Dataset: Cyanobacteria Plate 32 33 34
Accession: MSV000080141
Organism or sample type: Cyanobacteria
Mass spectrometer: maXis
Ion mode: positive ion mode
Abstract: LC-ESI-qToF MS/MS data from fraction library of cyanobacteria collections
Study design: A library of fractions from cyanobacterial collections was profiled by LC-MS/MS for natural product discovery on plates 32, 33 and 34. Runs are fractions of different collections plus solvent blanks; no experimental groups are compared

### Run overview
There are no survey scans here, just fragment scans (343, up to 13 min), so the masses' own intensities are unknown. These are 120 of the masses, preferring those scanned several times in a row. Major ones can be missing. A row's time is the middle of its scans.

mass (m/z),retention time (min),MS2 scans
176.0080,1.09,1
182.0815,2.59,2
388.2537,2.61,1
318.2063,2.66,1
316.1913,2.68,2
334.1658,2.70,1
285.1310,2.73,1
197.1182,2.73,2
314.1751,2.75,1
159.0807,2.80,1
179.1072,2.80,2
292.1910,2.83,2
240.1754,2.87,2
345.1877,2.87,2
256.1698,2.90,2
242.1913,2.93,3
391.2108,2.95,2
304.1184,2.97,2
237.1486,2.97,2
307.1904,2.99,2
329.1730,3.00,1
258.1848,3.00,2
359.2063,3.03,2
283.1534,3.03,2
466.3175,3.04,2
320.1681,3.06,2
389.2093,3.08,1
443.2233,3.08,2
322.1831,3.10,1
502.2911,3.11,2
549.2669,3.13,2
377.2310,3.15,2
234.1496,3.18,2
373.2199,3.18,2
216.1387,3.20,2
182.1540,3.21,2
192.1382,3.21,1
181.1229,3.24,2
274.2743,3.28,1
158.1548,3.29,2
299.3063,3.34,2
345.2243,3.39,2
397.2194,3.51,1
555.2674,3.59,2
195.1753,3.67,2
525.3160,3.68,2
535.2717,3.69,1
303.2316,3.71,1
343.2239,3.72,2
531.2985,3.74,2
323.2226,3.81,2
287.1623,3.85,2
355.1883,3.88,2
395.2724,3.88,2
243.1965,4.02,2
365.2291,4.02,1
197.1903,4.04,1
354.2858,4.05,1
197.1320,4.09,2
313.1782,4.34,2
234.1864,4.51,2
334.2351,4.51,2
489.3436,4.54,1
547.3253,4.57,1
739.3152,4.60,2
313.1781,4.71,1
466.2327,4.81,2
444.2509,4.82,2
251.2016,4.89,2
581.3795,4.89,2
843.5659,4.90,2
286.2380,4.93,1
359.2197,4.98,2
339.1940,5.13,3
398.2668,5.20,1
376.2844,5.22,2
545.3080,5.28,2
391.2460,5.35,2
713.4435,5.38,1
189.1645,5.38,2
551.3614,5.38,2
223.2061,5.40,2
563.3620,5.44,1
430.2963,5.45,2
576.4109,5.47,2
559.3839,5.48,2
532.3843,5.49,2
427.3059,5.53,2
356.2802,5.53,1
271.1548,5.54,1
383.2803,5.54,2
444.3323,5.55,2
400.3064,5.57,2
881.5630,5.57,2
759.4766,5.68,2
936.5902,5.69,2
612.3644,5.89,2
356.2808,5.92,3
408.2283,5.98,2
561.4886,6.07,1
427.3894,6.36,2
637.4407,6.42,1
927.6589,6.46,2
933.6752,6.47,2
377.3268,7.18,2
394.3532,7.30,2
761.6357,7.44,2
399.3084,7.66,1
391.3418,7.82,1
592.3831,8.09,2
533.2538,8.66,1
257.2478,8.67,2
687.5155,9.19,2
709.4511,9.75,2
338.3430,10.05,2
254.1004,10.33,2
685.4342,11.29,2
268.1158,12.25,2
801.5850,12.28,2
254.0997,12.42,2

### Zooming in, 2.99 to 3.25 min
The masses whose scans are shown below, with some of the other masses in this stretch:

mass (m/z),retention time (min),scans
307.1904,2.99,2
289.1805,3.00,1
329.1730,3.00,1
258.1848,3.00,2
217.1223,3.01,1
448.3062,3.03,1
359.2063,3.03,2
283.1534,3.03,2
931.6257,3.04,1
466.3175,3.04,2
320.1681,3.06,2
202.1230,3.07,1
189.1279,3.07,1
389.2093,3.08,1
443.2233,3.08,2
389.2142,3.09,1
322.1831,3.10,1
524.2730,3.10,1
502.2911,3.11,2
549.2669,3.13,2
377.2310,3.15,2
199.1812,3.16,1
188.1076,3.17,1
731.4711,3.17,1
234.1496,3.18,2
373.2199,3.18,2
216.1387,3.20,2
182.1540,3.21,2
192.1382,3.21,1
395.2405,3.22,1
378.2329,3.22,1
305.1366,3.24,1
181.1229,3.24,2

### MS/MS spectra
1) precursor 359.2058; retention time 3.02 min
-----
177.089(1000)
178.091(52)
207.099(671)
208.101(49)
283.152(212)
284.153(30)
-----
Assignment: Composition C14H27N6O5+; not identified further. Confidence 0.97. Class: Organonitrogen compounds.
Peak formulas, by exact mass:
- 283.152 = C11H19N6O3+ (C3H8O2 lost)
- 207.099 = C10H13N3O2+•
- 177.089 = C7H9N6+

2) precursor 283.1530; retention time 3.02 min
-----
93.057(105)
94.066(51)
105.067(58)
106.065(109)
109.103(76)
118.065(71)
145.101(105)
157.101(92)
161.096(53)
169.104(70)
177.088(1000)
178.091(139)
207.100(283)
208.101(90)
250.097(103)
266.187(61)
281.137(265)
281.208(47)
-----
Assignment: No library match. Formula: undetermined. Low-mass fragments fit 157.101 C12H13+, 145.101 C11H13+, 118.065 C8H8N+, 106.065 C7H8N+, 94.066 C6H8N+.

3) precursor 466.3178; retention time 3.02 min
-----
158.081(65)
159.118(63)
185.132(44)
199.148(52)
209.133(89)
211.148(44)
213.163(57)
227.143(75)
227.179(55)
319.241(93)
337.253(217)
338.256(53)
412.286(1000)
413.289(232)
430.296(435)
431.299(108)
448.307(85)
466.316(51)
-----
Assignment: glycocholic acid, C26H43NO6, [M+H]+, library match (level 2). SMILES CC(CCC(=O)NCC(=O)O)C1CCC2C3C(O)CC4CC(O)CCC4(C)C3CC(O)C12C.
Peak formulas, by exact mass:
- 466.316 = C26H44NO6+ precursor
- 448.307 = C26H42NO5+ (H2O lost)
- 430.296 = C26H40NO4+ (2 H2O lost)
- 412.286 = C26H38NO3+ (3 H2O lost)
- 337.253 = C24H33O+
- 319.241 = C24H31+
- 227.179 = C17H23+
- 227.143 = C16H19O+
- 213.163 = C16H21+
- 211.148 = C16H19+
- 209.133 = C16H17+
- 199.148 = C15H19+
- 185.132 = C14H17+
- 159.118 = C12H15+
- 158.081 = C7H12NO3+ from *C(C)CCC(=O)NCC(=O)O

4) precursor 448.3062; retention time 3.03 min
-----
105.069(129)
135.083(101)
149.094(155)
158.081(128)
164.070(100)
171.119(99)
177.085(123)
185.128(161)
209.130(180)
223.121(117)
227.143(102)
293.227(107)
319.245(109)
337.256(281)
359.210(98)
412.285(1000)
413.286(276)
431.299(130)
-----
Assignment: Comes out with scan 3, and the two masses fit one molecule, C26H43NO6, as [M+H]+ there and [M+H-H2O]+ here. That would make the ion C26H42NO5+.

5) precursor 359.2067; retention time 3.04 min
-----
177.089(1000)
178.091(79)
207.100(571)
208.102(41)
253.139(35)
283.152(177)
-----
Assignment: Composition C14H27N6O5+; not identified further. Confidence 0.97.
Peak formulas, by exact mass:
- 283.152 = C11H19N6O3+ (C3H8O2 lost)
- 207.100 = C10H13N3O2+•

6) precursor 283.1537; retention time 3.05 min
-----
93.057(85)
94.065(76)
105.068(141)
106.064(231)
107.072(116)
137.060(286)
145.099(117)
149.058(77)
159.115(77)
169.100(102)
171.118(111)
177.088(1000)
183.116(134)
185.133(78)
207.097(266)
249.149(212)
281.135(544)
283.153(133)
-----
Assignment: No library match. Formula: undetermined. Low-mass fragments fit 171.118 C13H15+, 106.064 C7H8N+, 94.065 C6H8N+.

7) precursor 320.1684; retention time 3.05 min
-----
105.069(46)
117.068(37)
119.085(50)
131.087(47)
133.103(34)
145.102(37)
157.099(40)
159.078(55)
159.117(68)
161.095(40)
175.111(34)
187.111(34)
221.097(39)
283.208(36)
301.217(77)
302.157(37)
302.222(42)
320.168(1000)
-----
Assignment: Tentative composition C18H26NO2S+. This scan alone may not settle the call.

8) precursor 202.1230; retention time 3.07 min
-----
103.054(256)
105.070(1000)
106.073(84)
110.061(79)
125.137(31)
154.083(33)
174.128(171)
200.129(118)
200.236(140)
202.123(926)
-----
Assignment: Composition C13H16NO+; not identified further. Confidence 1.00.
Peak formulas, by exact mass:
- 202.123 = C13H16NO+ precursor
- 174.128 = C12H16N+ (CO lost)
- 105.070 = C8H9+ (C5H7NO lost)
- 103.054 = C8H7+ (C5H9NO lost)

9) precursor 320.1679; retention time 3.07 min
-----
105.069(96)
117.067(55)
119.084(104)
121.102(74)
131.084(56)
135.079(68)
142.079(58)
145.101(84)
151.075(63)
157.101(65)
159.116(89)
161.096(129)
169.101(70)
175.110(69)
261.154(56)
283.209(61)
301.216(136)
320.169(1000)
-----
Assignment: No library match. Formula: undetermined. Low-mass fragments fit 169.101 C13H13+, 157.101 C12H13+, 145.101 C11H13+, 121.102 C9H13+.

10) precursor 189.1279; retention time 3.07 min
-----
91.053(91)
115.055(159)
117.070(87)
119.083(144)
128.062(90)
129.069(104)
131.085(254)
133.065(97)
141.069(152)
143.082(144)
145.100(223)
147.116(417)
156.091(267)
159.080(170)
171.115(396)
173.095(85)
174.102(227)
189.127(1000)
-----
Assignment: Composition C13H17O+; not identified further. Confidence 1.00.
Peak formulas, by exact mass:
- 189.127 = C13H17O+ precursor
- 173.095 = C12H13O+ (CH4 lost)
- 159.080 = C11H11O+ (C2H6 lost)
- 147.116 = C11H15+ (C2H2O lost)
- 145.100 = C11H13+ (C2H4O lost)
- 133.065 = C9H9O+ (C4H8 lost)
- 131.085 = C10H11+ (C3H6O lost)
- 129.069 = C10H9+ (C3H8O lost)
- 128.062 = C10H8+•
- 117.070 = C9H9+ (C4H8O lost)
- 115.055 = C9H7+ (C4H10O lost)
- 91.053 = C7H7+ (C6H10O lost)

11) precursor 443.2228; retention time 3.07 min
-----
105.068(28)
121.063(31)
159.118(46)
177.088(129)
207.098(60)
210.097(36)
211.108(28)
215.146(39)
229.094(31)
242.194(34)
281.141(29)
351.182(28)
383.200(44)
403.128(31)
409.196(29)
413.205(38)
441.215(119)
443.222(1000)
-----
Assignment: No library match. Formula: undetermined. Neutral losses: C2H4O2 to 383.200.

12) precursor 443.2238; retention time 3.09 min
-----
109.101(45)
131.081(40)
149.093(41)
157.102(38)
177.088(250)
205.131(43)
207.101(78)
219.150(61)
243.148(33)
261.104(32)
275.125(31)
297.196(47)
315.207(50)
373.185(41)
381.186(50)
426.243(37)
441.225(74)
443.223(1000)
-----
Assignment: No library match. Formula: undetermined. Low-mass fragments fit 157.102 C12H13+, 131.081 C5H11N2O2+, 109.101 C8H13+.

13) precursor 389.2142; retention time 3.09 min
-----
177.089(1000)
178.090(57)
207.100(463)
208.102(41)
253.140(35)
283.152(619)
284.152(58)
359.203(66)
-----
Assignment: Ion C15H29N6O6+, likely [M+H]+ of C15H28N6O6; structure open. Confidence 0.86.
Peak formulas, by exact mass:
- 359.203 = C14H27N6O5+ (CH2O lost)
- 207.100 = C8H11N6O+
- 177.089 = C7H9N6+
Chance of each structure for C15H28N6O6 [M+H]+:
- COCN(COC)c1nc(N(COC)COC)nc(N2COC(C)OC2)n1: 10%
- COCN(COC)c1nc(N(COC)COC)nc(N(COC)C(C)=O)n1 (in silico): 3%
- other: 87%

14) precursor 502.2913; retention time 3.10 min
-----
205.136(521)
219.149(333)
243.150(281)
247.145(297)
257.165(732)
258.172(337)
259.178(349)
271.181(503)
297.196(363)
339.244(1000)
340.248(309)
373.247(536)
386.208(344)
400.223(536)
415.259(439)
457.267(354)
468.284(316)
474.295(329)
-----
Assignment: Ion C27H40N3O6+, likely [M+H]+ of C27H39N3O6; structure open. Confidence 0.80.
Peak formulas, by exact mass:
- 474.295 = C26H40N3O5+ (CO lost)
- 457.267 = C26H37N2O5+ (CH3NO lost)
- 415.259 = C24H35N2O4+ (C3H5NO2 lost)
- 400.223 = C22H30N3O4+ (C5H10O2 lost)
- 386.208 = C21H28N3O4+ (C6H12O2 lost)
- 373.247 = C22H33N2O3+ (C5H7NO3 lost)
- 339.244 = C22H31N2O+ (C5H9NO5 lost)
- 297.196 = C19H25N2O+
- 271.181 = C17H23N2O+
- 258.172 = C16H22N2O+•
- 257.165 = C16H21N2O+
- 247.145 = C14H19N2O2+
- 243.150 = C15H19N2O+
- 219.149 = C13H19N2O+

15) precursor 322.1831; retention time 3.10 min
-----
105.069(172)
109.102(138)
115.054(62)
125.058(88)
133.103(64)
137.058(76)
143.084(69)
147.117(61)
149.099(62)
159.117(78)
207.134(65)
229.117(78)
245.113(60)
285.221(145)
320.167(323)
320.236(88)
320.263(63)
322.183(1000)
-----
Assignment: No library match. Formula: undetermined. Low-mass fragments fit 159.117 C12H15+, 147.117 C11H15+, 115.054 C9H7+, 105.069 C8H9+.

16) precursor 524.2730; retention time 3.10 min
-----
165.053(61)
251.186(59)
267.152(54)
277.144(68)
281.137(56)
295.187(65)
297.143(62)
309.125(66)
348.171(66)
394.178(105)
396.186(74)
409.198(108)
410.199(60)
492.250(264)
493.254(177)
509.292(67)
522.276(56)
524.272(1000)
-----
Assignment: Appears at about the same time as scan 14, and the two masses fit one molecule, C27H39N3O6, as [M+H]+ there and [M+Na]+ here. So this ion is probably C27H39N3NaO6+.
Peak formulas, by exact mass:
- 524.272 = C27H39N3NaO6+ precursor
- 493.254 = C26H36N3NaO5+•
- 410.199 = C24H28NO5+
- 309.125 = C18H17N2O3+
- 277.144 = C16H21O4+
- 251.186 = C12H27O5+

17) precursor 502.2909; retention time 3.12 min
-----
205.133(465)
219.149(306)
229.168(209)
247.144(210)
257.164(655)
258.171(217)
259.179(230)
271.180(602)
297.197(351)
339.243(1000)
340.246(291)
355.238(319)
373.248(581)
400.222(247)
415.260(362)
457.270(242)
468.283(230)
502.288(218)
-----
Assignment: Ion C27H40N3O6+, likely [M+H]+ of C27H39N3O6; structure open. Confidence 0.80. Class: Carboxylic acids and derivatives.
Peak formulas, by exact mass:
- 502.288 = C27H40N3O6+ precursor
- 457.270 = C26H37N2O5+ (CH3NO lost)
- 415.260 = C24H35N2O4+ (C3H5NO2 lost)
- 400.222 = C22H30N3O4+ (C5H10O2 lost)
- 373.248 = C22H33N2O3+ (C5H7NO3 lost)
- 355.238 = C22H31N2O2+ (C5H9NO4 lost)
- 339.243 = C22H31N2O+ (C5H9NO5 lost)
- 297.197 = C19H25N2O+
- 271.180 = C17H23N2O+
- 259.179 = C16H23N2O+
- 258.171 = C13H24NO4+
- 257.164 = C16H21N2O+
- 247.144 = C14H19N2O2+
- 219.149 = C13H19N2O+
- 205.133 = C12H17N2O+

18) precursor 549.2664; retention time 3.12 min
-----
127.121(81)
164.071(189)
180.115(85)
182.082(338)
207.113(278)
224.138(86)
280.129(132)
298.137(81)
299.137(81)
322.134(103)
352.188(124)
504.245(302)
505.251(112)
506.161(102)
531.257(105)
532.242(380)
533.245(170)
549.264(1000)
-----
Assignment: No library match. Formula candidates: C24H41N2O12+, score 0.47. Neutral losses: NH3 to 532.242, H2O to 531.257, CH3NO to 504.245.

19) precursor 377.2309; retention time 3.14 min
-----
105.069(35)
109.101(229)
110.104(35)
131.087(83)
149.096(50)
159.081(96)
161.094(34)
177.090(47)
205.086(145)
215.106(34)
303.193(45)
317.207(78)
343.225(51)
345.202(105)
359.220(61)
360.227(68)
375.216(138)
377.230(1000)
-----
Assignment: Tentative composition C20H34NaO5+. Confidence 0.53.
Peak formulas, by exact mass:
- 377.230 = C20H34NaO5+ precursor
- 360.227 = C20H33NaO4+•
- 359.220 = C20H32NaO4+ (H2O lost)
- 345.202 = C19H30NaO4+ (CH4O lost)
- 317.207 = C18H30NaO3+ (C2H4O2 lost)
- 215.106 = C12H16NaO2+ (C8H18O3 lost)
- 205.086 = C12H13O3+
- 177.090 = C11H13O2+
- 161.094 = C9H14NaO+
- 159.081 = C11H11O+
- 149.096 = C10H13O+
- 131.087 = C10H11+
- 109.101 = C8H13+
- 105.069 = C8H9+

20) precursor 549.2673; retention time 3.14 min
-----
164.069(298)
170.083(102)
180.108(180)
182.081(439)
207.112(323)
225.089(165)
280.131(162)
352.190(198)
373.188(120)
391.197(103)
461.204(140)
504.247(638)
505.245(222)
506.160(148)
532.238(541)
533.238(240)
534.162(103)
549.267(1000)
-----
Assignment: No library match. Formula: undetermined. Neutral losses: NH3 to 532.238, CH3NO to 504.247.

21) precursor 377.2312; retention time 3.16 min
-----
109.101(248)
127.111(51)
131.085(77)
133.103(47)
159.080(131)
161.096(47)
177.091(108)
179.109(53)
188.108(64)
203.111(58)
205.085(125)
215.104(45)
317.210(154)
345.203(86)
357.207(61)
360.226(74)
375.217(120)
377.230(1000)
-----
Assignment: Tentative composition C20H34NaO5+. Confidence 0.53.
Peak formulas, by exact mass:
- 377.230 = C20H34NaO5+ precursor
- 360.226 = C20H33NaO4+•
- 345.203 = C19H30NaO4+ (CH4O lost)
- 215.104 = C12H16NaO2+ (C8H18O3 lost)
- 205.085 = C12H13O3+
- 177.091 = C11H13O2+
- 161.096 = C11H13O+
- 159.080 = C11H11O+
- 131.085 = C10H11+
- 127.111 = C8H15O+
- 109.101 = C8H13+

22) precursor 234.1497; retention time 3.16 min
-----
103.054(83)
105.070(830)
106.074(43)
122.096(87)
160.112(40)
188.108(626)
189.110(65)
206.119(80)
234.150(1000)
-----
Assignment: Composition C14H20NO2+; not identified further. Confidence 1.00.
Peak formulas, by exact mass:
- 234.150 = C14H20NO2+ precursor
- 188.108 = C12H14NO+ (C2H6O lost)
- 160.112 = C11H14N+ (C3H6O2 lost)
- 122.096 = C8H12N+ (C6H8O2 lost)
- 105.070 = C8H9+ (C6H11NO2 lost)
- 103.054 = C8H7+ (C6H13NO2 lost)

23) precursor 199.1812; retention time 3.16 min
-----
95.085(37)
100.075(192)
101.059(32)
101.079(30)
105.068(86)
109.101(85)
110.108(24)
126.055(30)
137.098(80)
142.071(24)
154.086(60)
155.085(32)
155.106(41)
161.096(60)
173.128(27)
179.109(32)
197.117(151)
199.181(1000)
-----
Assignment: Tentative composition C11H23N2O+. Another ion of the same compound would help confirm this.

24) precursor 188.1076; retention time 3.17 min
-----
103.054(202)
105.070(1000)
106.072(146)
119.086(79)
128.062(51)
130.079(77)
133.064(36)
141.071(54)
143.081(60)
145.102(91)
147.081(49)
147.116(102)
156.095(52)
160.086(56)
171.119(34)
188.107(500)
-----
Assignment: Composition C12H14NO+; not identified further. Confidence 0.98.
Peak formulas, by exact mass:
- 188.107 = C12H14NO+ precursor
- 147.081 = C10H11O+ (C2H3N lost)
- 119.086 = C9H11+ (C3H3NO lost)
- 105.070 = C8H9+ (C4H5NO lost)
- 103.054 = C8H7+ (C4H7NO lost)

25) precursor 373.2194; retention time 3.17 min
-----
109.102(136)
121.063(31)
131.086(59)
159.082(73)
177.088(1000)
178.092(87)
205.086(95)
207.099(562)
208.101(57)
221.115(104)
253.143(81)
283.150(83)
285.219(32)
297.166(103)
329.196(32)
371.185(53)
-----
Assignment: Tentatively Hexa(methoxymethyl)melamine, COCN(COC)c1nc(N(COC)COC)nc(N(COC)COC)n1 or a related isomer (C15H30N6O6, [M+H-H2O]+). Confidence 0.60.
Peak formulas, by exact mass:
- 297.166 = C12H21N6O3+ (C3H8O2 lost)
- 283.150 = C11H19N6O3+ (C4H10O2 lost)
- 221.115 = C11H15N3O2+•
- 207.099 = C10H13N3O2+•
- 177.088 = C7H9N6+
- 131.086 = C10H11+
- 109.102 = C8H13+
Chance of each structure for C15H30N6O6 [M+H-H2O]+:
- Hexa(methoxymethyl)melamine, COCN(COC)c1nc(N(COC)COC)nc(N(COC)COC)n1: 18%
- other: 82%

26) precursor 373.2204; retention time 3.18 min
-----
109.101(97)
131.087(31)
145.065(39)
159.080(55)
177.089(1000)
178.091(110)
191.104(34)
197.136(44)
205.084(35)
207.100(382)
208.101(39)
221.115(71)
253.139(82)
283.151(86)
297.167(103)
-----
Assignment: Tentatively Hexa(methoxymethyl)melamine, COCN(COC)c1nc(N(COC)COC)nc(N(COC)COC)n1 or a related isomer (C15H30N6O6, [M+H-H2O]+). Confidence 0.60.
Peak formulas, by exact mass:
- 297.167 = C12H21N6O3+ (C3H8O2 lost)
- 283.151 = C11H19N6O3+ (C4H10O2 lost)
- 207.100 = C10H13N3O2+•
- 177.089 = C7H9N6+
- 159.080 = C11H11O+
- 109.101 = C8H13+
Chance of each structure for C15H30N6O6 [M+H-H2O]+:
- Hexa(methoxymethyl)melamine, COCN(COC)c1nc(N(COC)COC)nc(N(COC)COC)n1: 18%
- other: 82%

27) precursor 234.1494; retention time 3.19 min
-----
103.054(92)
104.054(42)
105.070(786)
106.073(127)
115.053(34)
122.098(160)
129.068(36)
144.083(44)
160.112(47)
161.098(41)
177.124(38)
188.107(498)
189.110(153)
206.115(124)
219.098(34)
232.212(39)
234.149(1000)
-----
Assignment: Tentative composition C14H20NO2+. This scan alone may not settle the call. Confidence 0.83.
Peak formulas, by exact mass:
- 234.149 = C14H20NO2+ precursor
- 188.107 = C12H14NO+ (C2H6O lost)
- 160.112 = C11H14N+ (C3H6O2 lost)
- 105.070 = C8H9+ (C6H11NO2 lost)
- 103.054 = C8H7+ (C6H13NO2 lost)

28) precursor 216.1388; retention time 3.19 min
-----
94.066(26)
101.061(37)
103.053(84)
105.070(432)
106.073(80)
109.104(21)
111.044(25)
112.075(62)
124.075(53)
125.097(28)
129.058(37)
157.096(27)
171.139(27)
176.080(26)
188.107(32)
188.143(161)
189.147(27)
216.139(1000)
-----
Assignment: Ion C14H18NO+, likely [M+H]+ of C14H17NO; structure open. Confidence 0.87.
Peak formulas, by exact mass:
- 216.139 = C14H18NO+ precursor
- 188.143 = C13H18N+ (CO lost)
- 188.107 = C12H14NO+ (C2H4 lost)
- 124.075 = C7H10NO+ (C7H8 lost)
- 112.075 = C6H10NO+ (C8H8 lost)
- 105.070 = C8H9+ (C6H9NO lost)
- 94.066 = C6H8N+ (C8H10O lost)

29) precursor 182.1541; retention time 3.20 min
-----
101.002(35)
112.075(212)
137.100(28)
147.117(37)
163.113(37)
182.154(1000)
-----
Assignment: Ion C11H20NO+, likely [M+H]+ of C11H19NO; structure open. Confidence 0.91.
Peak formulas, by exact mass:
- 182.154 = C11H20NO+ precursor
- 147.117 = C11H15+ (H2O + NH3 lost)
- 112.075 = C6H10NO+ (C5H10 lost)

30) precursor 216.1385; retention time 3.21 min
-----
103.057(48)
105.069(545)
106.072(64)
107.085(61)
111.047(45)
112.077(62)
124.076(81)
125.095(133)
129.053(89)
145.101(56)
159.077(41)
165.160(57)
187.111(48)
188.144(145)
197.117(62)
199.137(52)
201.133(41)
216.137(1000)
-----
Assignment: Ion C14H18NO+, likely [M+H]+ of C14H17NO; structure open. Confidence 0.85.
Peak formulas, by exact mass:
- 216.137 = C14H18NO+ precursor
- 188.144 = C13H18N+ (CO lost)
- 187.111 = C13H15O+ (CH3N lost)
- 145.101 = C11H13+ (C3H5NO lost)
- 125.095 = C8H13O+ (C6H5N lost)
- 124.076 = C7H10NO+ (C7H8 lost)
- 112.077 = C6H10NO+ (C8H8 lost)
- 107.085 = C8H11+ (C6H7NO lost)
- 105.069 = C8H9+ (C6H9NO lost)

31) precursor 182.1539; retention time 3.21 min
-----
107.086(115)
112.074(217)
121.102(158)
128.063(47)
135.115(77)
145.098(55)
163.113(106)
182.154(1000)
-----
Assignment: Composition C11H20NO+; not identified further.

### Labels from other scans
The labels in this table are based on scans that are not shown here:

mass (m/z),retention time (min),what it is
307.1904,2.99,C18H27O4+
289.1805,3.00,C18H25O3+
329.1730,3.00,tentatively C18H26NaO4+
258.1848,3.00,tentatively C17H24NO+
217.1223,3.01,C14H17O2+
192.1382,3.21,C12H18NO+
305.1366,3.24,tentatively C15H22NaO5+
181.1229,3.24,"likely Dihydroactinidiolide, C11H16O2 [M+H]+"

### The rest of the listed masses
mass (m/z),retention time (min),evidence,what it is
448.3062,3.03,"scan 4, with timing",probably [M+H-H2O]+ of the molecule that gives 466.3175 (putatively glycocholic acid)
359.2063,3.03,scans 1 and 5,C14H27N6O5+
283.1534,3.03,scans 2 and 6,unlabelled
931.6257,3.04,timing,probably [2M+H]+ of the molecule that gives 466.3175 (putatively glycocholic acid)
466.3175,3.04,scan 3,"putatively glycocholic acid, C26H43NO6 [M+H]+"
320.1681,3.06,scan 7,tentatively C18H26NO2S+
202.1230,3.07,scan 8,C13H16NO+
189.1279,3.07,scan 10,C13H17O+
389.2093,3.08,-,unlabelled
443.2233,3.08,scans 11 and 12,unlabelled
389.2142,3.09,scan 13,probably C15H28N6O6 [M+H]+
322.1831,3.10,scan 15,unlabelled
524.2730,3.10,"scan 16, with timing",probably [M+Na]+ of the molecule that gives 502.2911 (C27H39N3O6)
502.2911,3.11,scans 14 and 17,probably C27H39N3O6 [M+H]+
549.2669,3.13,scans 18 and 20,unlabelled
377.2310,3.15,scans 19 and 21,tentatively C20H34NaO5+
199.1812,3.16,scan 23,tentatively C11H23N2O+
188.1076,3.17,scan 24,C12H14NO+
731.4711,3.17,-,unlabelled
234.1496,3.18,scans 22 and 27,C14H20NO2+
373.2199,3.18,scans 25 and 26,"tentatively Hexa(methoxymethyl)melamine or an isomer, C15H30N6O6 [M+H-H2O]+, usually a lab contaminant"
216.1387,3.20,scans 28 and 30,probably C14H17NO [M+H]+
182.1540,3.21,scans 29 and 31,probably C11H19NO [M+H]+
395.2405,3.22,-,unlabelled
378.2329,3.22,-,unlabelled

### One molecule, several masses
- At 3.04 min, 3 masses probably come from one molecule, putatively glycocholic acid (C26H43NO6): 466.3175 [M+H]+, 448.3062 [M+H-H2O]+ and 931.6257 [2M+H]+.
- At 3.11 min, 2 masses probably come from one molecule, C27H39N3O6: 502.2911 [M+H]+ and 524.2730 [M+Na]+.